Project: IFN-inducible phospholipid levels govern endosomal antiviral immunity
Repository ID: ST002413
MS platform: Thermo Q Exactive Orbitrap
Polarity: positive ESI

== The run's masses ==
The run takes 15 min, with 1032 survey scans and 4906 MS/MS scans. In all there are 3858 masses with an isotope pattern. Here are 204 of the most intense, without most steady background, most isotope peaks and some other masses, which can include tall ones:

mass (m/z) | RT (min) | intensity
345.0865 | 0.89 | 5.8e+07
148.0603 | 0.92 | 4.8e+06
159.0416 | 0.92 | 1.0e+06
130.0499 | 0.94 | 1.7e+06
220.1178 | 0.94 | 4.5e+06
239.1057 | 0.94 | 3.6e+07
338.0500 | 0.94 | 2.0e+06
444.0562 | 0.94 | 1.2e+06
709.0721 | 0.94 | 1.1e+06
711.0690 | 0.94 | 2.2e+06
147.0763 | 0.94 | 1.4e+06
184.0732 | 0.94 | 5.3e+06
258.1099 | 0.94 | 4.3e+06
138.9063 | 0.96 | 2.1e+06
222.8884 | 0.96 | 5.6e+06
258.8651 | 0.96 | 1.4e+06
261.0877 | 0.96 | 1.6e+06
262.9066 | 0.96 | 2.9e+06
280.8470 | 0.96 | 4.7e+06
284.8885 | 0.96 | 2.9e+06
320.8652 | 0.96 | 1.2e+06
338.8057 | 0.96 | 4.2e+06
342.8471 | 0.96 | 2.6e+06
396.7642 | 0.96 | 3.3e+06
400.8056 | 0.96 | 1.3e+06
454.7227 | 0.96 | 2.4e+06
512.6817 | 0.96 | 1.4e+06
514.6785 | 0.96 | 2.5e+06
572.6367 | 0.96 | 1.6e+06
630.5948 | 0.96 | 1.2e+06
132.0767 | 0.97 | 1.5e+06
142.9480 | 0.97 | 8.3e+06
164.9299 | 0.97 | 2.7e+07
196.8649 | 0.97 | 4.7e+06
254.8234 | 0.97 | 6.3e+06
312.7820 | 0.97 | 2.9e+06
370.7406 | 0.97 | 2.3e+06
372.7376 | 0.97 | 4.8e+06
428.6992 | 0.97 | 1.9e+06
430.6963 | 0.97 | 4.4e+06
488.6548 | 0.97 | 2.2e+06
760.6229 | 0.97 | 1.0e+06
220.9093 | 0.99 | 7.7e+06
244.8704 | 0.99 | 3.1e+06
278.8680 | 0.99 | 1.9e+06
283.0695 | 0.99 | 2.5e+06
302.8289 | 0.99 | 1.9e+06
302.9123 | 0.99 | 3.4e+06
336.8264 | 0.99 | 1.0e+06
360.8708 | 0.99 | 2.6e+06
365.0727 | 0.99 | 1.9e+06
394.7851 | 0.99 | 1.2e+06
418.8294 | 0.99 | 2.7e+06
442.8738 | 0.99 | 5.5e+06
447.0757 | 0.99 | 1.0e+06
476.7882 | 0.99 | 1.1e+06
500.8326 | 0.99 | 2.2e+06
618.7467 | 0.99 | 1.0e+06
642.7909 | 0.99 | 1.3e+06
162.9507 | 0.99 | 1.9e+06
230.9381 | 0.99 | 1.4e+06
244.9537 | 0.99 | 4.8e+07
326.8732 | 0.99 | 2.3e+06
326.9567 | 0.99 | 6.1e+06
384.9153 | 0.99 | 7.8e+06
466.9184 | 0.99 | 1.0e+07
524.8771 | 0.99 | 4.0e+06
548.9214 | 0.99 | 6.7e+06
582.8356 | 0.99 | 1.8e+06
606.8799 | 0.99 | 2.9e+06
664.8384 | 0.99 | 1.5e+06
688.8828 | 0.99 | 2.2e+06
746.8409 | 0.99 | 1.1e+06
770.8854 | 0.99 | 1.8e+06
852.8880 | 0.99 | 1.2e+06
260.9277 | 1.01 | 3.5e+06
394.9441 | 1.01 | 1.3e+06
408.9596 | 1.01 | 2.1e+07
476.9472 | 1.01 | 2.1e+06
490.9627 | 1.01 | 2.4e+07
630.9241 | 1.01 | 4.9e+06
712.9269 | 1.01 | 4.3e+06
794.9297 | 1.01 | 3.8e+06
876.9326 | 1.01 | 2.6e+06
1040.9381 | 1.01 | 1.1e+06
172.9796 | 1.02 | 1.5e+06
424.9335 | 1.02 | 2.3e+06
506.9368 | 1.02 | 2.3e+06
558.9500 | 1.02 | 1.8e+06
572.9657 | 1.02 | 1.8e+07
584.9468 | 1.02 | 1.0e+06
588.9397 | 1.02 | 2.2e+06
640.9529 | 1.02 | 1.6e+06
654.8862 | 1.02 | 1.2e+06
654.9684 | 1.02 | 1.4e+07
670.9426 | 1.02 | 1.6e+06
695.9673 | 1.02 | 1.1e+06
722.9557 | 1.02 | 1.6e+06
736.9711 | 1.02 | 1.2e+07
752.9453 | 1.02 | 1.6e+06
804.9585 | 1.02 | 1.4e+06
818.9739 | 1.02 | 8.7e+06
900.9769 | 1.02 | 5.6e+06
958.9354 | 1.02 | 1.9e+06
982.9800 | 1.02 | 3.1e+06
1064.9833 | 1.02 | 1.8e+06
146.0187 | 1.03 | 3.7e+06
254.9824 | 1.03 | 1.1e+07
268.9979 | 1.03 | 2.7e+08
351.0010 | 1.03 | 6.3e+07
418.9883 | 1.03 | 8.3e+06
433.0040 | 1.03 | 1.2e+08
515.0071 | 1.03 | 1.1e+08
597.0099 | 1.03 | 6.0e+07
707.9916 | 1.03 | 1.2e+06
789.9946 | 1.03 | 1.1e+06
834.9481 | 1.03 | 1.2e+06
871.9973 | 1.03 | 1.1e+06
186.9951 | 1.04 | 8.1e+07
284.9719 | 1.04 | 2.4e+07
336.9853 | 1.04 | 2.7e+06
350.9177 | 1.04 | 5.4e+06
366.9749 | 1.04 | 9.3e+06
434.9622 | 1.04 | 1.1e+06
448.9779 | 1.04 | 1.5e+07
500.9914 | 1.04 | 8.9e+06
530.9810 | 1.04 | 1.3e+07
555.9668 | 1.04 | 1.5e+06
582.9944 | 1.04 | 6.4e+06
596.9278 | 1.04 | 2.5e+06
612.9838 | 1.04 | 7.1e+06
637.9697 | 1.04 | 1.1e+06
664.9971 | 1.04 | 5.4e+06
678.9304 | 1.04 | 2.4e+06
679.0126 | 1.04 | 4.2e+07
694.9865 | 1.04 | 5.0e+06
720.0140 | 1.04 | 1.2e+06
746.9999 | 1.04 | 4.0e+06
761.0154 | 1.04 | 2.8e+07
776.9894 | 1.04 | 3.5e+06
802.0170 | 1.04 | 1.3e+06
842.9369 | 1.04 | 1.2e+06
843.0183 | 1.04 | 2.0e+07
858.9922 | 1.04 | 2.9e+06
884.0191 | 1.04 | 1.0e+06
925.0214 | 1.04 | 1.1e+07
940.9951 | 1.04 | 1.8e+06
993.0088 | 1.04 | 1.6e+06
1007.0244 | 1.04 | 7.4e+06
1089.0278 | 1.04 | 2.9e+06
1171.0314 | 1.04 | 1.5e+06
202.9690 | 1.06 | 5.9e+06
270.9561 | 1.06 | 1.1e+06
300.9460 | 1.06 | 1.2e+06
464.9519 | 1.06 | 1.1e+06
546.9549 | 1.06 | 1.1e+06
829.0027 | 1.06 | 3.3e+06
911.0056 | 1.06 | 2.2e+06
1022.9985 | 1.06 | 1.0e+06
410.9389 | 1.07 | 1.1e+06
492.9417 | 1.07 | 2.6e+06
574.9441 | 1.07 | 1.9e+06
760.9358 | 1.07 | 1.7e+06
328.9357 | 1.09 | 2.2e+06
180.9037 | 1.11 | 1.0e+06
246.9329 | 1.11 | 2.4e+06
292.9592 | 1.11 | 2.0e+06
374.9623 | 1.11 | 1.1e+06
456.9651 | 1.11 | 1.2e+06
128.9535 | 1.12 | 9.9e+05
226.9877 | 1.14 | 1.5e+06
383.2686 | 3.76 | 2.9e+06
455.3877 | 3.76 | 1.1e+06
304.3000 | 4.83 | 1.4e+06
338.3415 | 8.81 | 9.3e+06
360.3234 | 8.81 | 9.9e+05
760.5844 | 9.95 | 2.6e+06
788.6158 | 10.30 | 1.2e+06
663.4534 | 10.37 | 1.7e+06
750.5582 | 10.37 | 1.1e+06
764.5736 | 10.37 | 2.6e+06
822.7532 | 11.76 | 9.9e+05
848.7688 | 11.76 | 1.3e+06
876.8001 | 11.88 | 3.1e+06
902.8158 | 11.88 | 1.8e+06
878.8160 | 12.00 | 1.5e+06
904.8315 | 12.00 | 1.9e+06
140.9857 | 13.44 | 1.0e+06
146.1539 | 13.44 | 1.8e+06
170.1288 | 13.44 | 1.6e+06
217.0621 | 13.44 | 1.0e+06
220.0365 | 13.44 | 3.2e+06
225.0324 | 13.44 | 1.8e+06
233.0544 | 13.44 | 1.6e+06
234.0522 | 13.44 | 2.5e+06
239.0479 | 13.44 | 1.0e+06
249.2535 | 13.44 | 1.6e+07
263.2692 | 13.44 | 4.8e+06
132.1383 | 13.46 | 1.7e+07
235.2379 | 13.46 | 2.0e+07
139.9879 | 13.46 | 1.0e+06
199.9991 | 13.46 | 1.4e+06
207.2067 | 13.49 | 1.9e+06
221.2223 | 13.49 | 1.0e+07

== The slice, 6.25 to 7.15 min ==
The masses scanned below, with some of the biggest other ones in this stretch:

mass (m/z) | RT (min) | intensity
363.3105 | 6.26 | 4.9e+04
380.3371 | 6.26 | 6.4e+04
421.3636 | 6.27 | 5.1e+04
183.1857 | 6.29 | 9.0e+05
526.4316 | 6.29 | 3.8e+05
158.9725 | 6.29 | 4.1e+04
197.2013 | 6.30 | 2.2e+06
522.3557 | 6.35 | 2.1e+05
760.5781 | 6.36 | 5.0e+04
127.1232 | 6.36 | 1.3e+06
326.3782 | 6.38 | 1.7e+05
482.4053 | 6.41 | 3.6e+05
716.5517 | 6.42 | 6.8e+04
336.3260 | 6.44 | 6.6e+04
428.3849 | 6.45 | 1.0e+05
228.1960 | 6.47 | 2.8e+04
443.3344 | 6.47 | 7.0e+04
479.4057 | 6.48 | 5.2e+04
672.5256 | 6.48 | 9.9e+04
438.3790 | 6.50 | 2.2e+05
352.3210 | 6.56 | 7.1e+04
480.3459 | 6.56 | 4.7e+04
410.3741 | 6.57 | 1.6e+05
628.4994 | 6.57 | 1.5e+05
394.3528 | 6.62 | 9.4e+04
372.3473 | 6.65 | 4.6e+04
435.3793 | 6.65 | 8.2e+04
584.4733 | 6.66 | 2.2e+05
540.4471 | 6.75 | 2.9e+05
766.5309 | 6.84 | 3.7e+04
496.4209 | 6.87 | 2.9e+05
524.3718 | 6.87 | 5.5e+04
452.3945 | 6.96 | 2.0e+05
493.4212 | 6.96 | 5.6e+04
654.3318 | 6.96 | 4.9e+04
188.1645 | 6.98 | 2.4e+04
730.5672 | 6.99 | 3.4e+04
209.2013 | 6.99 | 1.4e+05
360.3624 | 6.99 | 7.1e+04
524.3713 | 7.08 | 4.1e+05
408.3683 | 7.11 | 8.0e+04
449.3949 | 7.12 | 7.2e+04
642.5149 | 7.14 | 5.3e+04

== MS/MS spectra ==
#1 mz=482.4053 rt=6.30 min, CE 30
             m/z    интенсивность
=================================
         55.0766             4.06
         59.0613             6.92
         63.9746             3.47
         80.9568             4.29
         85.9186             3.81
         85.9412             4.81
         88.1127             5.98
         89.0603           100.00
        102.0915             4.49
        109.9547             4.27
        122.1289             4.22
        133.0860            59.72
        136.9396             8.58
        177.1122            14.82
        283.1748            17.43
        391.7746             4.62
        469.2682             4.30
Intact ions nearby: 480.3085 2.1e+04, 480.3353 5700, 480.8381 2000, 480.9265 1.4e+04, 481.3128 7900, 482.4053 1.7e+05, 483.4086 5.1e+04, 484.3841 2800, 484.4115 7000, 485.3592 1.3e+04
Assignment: C25H56NO7+; most likely C25H52O7 as [M+NH4]+. No structure assigned. Class: Organooxygen compounds.
Possible structures for C25H52O7 [M+NH4]+ (probability):
CCCCCCCCCCCCCOCCOCCOCCOCCOCCOCCO 0.28
CCCCCCCCCCCC(C)OCCOCCOCCOCCOCCOCCO (in silico) 0.06
something else 0.66

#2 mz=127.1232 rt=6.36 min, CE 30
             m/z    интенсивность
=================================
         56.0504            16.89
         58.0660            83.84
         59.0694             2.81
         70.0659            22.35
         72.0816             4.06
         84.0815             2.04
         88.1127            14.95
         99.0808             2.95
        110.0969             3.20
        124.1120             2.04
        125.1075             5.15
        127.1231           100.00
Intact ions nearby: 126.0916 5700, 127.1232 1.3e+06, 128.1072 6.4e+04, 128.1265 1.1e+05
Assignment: C7H15N2+; most likely C7H14N2 as [M+H]+. No structure assigned.
Peak assignments:
56.0504 = C3H6N+
58.0660 = C3H8N+
70.0659 = C4H8N+
72.0816 = C4H10N+
88.1127 = C5H14N+
127.1231 = C7H15N2+ precursor

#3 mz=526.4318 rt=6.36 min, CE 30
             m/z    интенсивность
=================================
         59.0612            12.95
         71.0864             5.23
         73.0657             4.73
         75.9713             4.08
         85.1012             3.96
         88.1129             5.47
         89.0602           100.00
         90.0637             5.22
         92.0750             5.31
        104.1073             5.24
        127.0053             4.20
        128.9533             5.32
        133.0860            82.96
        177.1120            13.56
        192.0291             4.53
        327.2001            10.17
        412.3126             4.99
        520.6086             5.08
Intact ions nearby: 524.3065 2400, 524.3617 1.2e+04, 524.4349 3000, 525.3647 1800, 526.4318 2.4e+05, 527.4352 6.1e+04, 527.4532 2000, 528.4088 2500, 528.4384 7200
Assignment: C27H60NO8+; most likely C27H56O8 as [M+NH4]+. No structure assigned. Class: Organooxygen compounds.
Peak assignments:
71.0864 = C5H11+
73.0657 = C4H9O+
Possible structures for C27H56O8 [M+NH4]+ (probability):
CCCCCCCCCCCCCOCCOCCOCCOCCOCCOCCOCCO 0.19
CCCCCCCCCCCC(C)OCCOCCOCCOCCOCCOCCOCCO (in silico) 0.10
something else 0.71

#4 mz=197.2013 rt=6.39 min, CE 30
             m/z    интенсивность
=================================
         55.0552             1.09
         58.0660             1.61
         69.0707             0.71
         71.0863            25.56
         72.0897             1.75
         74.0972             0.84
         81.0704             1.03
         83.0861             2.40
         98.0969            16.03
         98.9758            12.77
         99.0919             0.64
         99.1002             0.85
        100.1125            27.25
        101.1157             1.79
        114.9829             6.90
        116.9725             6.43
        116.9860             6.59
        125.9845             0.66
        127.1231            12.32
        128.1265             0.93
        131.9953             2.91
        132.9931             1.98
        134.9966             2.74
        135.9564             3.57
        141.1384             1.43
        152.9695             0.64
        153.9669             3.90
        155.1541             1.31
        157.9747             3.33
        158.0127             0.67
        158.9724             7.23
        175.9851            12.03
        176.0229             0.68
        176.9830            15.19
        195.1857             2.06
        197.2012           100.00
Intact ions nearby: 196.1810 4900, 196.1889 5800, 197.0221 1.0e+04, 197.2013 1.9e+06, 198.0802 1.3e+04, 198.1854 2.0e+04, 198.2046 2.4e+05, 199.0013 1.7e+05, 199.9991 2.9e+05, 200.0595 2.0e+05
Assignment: Tentative composition C12H25N2+. This spectrum alone may not be enough to confirm it.

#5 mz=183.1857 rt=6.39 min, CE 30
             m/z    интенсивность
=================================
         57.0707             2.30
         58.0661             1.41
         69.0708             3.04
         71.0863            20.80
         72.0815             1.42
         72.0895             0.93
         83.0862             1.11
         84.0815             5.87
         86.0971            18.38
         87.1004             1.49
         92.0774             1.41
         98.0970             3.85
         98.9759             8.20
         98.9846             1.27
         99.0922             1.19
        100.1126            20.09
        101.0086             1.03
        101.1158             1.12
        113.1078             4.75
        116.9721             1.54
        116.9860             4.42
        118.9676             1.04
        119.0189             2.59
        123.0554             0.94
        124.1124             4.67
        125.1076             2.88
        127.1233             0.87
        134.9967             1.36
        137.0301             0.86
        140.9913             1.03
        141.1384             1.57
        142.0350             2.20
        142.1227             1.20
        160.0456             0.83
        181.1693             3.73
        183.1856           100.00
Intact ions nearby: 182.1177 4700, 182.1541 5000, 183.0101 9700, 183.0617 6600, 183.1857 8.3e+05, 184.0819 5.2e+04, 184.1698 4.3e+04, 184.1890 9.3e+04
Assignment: C11H23N2+; most likely C11H22N2 as [M+H]+. No structure assigned.
Peak assignments:
57.0707 = C4H9+
58.0661 = C3H8N+
69.0708 = C5H9+
71.0863 = C5H11+
72.0815 = C4H10N+
83.0862 = C6H11+
84.0815 = C5H10N+
86.0971 = C5H12N+
98.0970 = C6H12N+
99.0922 = C5H11N2+
100.1126 = C6H14N+
113.1078 = C6H13N2+
124.1124 = C8H14N+
125.1076 = C7H13N2+
127.1233 = C7H15N2+
141.1384 = C8H17N2+
183.1856 = C11H23N2+ precursor

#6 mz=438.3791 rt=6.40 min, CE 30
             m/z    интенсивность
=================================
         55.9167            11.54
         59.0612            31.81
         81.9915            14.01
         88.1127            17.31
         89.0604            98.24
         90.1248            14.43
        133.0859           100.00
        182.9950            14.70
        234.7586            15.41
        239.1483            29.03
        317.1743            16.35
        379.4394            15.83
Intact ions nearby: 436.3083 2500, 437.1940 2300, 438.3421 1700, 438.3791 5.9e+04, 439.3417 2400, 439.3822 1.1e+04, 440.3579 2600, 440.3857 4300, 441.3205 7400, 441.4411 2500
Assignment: C23H52NO6+; most likely C23H48O6 as [M+NH4]+. No structure assigned. Class: Organooxygen compounds. A better scan would help confirm this.
Possible structures for C23H48O6 [M+NH4]+ (probability):
2-[2-[2-[2-(2-tridecoxyethoxy)ethoxy]ethoxy]ethoxy]ethanol, CCCCCCCCCCCCCOCCOCCOCCOCCOCCO 0.12
CCCCCCCCCCCC(C)OCCOCCOCCOCCOCCO (in silico) 0.04
something else 0.84

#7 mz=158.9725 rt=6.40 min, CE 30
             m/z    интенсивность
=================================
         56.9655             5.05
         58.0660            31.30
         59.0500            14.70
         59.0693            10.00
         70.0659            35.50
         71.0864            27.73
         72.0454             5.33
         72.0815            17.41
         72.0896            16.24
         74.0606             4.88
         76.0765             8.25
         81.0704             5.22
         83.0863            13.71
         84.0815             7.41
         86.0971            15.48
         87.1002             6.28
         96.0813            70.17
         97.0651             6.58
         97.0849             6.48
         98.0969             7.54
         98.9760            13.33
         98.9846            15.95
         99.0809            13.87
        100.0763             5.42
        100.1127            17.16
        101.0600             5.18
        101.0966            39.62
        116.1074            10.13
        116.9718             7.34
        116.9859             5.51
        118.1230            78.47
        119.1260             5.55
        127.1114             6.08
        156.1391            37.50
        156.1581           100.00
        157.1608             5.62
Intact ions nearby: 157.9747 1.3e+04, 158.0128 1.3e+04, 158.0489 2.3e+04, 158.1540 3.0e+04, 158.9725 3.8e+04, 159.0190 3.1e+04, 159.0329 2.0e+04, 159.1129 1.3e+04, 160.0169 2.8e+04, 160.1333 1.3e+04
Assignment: No annotation. The spectrum may be mixed.

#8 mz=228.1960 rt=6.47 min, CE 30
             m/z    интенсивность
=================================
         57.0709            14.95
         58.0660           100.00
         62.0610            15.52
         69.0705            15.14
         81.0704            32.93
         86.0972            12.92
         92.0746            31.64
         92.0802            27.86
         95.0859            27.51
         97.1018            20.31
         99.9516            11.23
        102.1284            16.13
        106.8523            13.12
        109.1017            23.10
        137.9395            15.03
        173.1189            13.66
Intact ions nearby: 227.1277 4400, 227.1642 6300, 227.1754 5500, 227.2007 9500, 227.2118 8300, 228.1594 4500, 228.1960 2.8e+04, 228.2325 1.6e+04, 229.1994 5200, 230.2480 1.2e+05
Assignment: Tentative composition C13H26NO2+.
Peak assignments:
57.0709 = C4H9+
58.0660 = C3H8N+
62.0610 = C2H8NO+
69.0705 = C5H9+
81.0704 = C6H9+
86.0972 = C5H12N+
95.0859 = C7H11+
97.1018 = C7H13+
102.1284 = C6H16N+
109.1017 = C8H13+

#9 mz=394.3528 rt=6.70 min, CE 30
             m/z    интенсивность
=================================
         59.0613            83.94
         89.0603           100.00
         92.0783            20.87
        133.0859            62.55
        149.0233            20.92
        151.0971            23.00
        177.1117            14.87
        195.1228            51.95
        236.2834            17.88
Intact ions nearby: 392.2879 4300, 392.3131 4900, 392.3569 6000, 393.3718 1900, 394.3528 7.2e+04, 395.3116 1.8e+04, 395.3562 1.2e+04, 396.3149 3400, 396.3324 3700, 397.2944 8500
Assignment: C21H48NO5+; most likely C21H44O5 as [M+NH4]+. No structure assigned. Class: Organooxygen compounds.
Peak assignments:
151.0971 = C6H15O4+
195.1228 = C8H19O5+
Possible structures for C21H44O5 [M+NH4]+ (probability):
2-[2-[2-(2-tridecoxyethoxy)ethoxy]ethoxy]ethanol, CCCCCCCCCCCCCOCCOCCOCCOCCO 0.31
CCCCCCCCCCCC(C)OCCOCCOCCOCCO (in silico) 0.03
something else 0.66

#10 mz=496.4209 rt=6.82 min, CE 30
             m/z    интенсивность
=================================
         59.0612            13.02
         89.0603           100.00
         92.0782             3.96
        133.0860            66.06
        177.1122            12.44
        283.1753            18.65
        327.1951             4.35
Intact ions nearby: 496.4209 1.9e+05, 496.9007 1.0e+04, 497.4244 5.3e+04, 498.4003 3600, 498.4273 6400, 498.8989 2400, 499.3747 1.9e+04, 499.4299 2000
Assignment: C26H58NO7+; most likely C26H54O7 as [M+NH4]+. No structure assigned. Class: Organooxygen compounds.
Peak assignments:
283.1753 = C12H27O7+

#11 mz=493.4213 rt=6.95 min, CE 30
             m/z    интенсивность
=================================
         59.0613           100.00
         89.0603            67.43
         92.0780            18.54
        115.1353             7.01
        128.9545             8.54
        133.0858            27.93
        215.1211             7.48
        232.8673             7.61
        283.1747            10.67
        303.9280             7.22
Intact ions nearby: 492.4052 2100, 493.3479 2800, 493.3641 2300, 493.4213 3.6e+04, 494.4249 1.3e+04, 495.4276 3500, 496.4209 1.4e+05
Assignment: The ion is C26H57N2O6+. Another ion of the same compound would help confirm this.
Peak assignments:
59.0613 = C2H7N2+

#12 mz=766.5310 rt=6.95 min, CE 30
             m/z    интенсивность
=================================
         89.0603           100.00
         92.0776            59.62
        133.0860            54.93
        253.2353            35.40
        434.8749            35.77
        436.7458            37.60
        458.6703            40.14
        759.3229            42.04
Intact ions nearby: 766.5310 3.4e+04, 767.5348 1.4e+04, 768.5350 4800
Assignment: Tentative composition C39H76NO13+. Some main peaks are unassigned, so the spectrum may be mixed.

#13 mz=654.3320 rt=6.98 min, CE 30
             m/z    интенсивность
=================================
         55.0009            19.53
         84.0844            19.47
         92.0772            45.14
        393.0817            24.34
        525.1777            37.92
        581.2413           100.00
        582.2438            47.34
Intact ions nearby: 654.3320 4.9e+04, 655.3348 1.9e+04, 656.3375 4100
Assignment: Tentative composition C33H54NO8P2+. A better scan would help confirm this. Some main peaks are unassigned, so the spectrum may be mixed.

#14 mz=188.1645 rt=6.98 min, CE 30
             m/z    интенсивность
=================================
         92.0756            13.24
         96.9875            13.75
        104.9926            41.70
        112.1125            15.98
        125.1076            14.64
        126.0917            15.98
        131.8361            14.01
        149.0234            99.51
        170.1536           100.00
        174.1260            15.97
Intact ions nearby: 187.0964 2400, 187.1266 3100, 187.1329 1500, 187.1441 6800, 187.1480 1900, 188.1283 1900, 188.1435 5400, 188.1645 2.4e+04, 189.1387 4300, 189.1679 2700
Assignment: The ion is C10H22NO2+. A better scan would help confirm this. Some main peaks are unassigned, so the spectrum may be mixed.

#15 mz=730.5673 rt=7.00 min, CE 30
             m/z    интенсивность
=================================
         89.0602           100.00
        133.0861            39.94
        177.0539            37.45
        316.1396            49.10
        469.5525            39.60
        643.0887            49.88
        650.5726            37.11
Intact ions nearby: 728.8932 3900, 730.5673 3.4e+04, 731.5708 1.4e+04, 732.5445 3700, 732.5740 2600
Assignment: Tentative composition C37H80NO12+.
Peak assignments:
89.0602 = C4H9O2+
133.0861 = C6H13O3+
316.1396 = C14H22NO7+

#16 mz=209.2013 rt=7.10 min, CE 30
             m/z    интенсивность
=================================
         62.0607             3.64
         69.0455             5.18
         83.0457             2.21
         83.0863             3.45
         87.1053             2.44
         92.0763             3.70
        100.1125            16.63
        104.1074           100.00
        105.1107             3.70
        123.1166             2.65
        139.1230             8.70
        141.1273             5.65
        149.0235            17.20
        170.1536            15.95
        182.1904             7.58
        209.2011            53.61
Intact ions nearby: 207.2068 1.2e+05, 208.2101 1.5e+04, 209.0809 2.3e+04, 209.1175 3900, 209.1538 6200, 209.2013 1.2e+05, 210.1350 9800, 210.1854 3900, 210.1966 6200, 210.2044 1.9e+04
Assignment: Tentative composition C13H25N2+. This spectrum alone may not be enough to confirm it. Some main peaks are unassigned, so the spectrum may be mixed.

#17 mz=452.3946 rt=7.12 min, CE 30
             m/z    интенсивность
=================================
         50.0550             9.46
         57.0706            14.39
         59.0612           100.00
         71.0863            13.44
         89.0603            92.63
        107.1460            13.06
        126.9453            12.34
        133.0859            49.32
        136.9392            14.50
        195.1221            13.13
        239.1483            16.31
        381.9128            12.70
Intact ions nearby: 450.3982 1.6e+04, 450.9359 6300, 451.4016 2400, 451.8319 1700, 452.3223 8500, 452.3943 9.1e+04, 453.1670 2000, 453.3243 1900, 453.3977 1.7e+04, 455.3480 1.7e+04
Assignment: Tentative composition C24H54NO6+.

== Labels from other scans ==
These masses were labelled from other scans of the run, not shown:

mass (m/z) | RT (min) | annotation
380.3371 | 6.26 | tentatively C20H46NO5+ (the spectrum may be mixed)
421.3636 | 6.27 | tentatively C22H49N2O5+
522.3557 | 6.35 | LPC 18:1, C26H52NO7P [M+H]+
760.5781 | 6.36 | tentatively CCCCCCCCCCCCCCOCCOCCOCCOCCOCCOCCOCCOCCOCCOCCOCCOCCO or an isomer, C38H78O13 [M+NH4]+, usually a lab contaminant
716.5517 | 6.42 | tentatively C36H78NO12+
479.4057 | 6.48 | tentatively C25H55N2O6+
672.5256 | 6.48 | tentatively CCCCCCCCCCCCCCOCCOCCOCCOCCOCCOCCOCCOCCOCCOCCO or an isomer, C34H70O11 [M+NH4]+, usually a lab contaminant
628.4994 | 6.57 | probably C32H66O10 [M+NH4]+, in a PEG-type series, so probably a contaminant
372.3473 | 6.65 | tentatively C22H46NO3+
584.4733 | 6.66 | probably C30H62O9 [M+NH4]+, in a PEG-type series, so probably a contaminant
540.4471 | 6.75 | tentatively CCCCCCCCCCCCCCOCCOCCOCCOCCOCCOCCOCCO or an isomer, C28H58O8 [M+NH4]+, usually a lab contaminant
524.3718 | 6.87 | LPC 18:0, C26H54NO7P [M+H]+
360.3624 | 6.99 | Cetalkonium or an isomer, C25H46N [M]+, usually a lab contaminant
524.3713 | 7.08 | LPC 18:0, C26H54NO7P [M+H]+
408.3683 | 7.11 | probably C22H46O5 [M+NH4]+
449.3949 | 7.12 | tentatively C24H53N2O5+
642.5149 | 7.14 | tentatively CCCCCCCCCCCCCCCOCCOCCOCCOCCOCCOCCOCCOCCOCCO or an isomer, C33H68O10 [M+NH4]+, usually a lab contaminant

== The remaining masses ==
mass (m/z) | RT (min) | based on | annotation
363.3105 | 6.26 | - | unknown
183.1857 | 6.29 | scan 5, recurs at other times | probably C11H22N2 [M+H]+ (perhaps background, or a peak's tail)
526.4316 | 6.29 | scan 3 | probably C27H56O8 [M+NH4]+, in a PEG-type series, so probably a contaminant
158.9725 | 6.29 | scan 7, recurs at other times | unknown (perhaps background, or a peak's tail)
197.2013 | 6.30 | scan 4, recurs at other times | tentatively C12H25N2+ (perhaps background, or a peak's tail)
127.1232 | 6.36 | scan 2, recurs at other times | probably C7H14N2 [M+H]+ (perhaps background, or a peak's tail)
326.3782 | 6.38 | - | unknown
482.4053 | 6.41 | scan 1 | probably C25H52O7 [M+NH4]+, in a PEG-type series, so probably a contaminant
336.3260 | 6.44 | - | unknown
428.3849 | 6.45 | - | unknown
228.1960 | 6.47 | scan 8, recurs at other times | tentatively C13H26NO2+ (perhaps background, or a peak's tail)
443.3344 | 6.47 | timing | probably [M+Na]+ of the molecule that gives 438.3790 (C23H48O6), in a PEG-type series, so probably a contaminant
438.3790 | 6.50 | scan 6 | probably C23H48O6 [M+NH4]+, in a PEG-type series, so probably a contaminant
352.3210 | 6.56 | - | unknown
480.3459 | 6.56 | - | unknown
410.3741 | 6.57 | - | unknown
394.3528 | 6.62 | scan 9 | probably C21H44O5 [M+NH4]+, in a PEG-type series, so probably a contaminant
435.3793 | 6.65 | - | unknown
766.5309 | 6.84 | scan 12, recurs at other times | tentatively C39H76NO13+ (the spectrum may be mixed) (perhaps background, or a peak's tail)
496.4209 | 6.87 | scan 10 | probably C26H54O7 [M+NH4]+, in a PEG-type series, so probably a contaminant
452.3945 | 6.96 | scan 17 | tentatively C24H54NO6+, in a PEG-type series, so probably a contaminant
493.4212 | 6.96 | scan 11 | probably C26H57N2O6+
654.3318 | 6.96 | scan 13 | tentatively C33H54NO8P2+ (the spectrum may be mixed)
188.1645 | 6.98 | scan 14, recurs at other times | probably C10H22NO2+ (the spectrum may be mixed) (perhaps background, or a peak's tail)
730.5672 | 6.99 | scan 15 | tentatively C37H80NO12+
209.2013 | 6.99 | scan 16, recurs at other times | tentatively C13H25N2+ (the spectrum may be mixed) (perhaps background, or a peak's tail)

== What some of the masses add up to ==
- At 6.50 min, 2 masses probably come from one molecule, C23H48O6, in a PEG-type series, so probably a contaminant: 438.3790 [M+NH4]+ and 443.3344 [M+Na]+.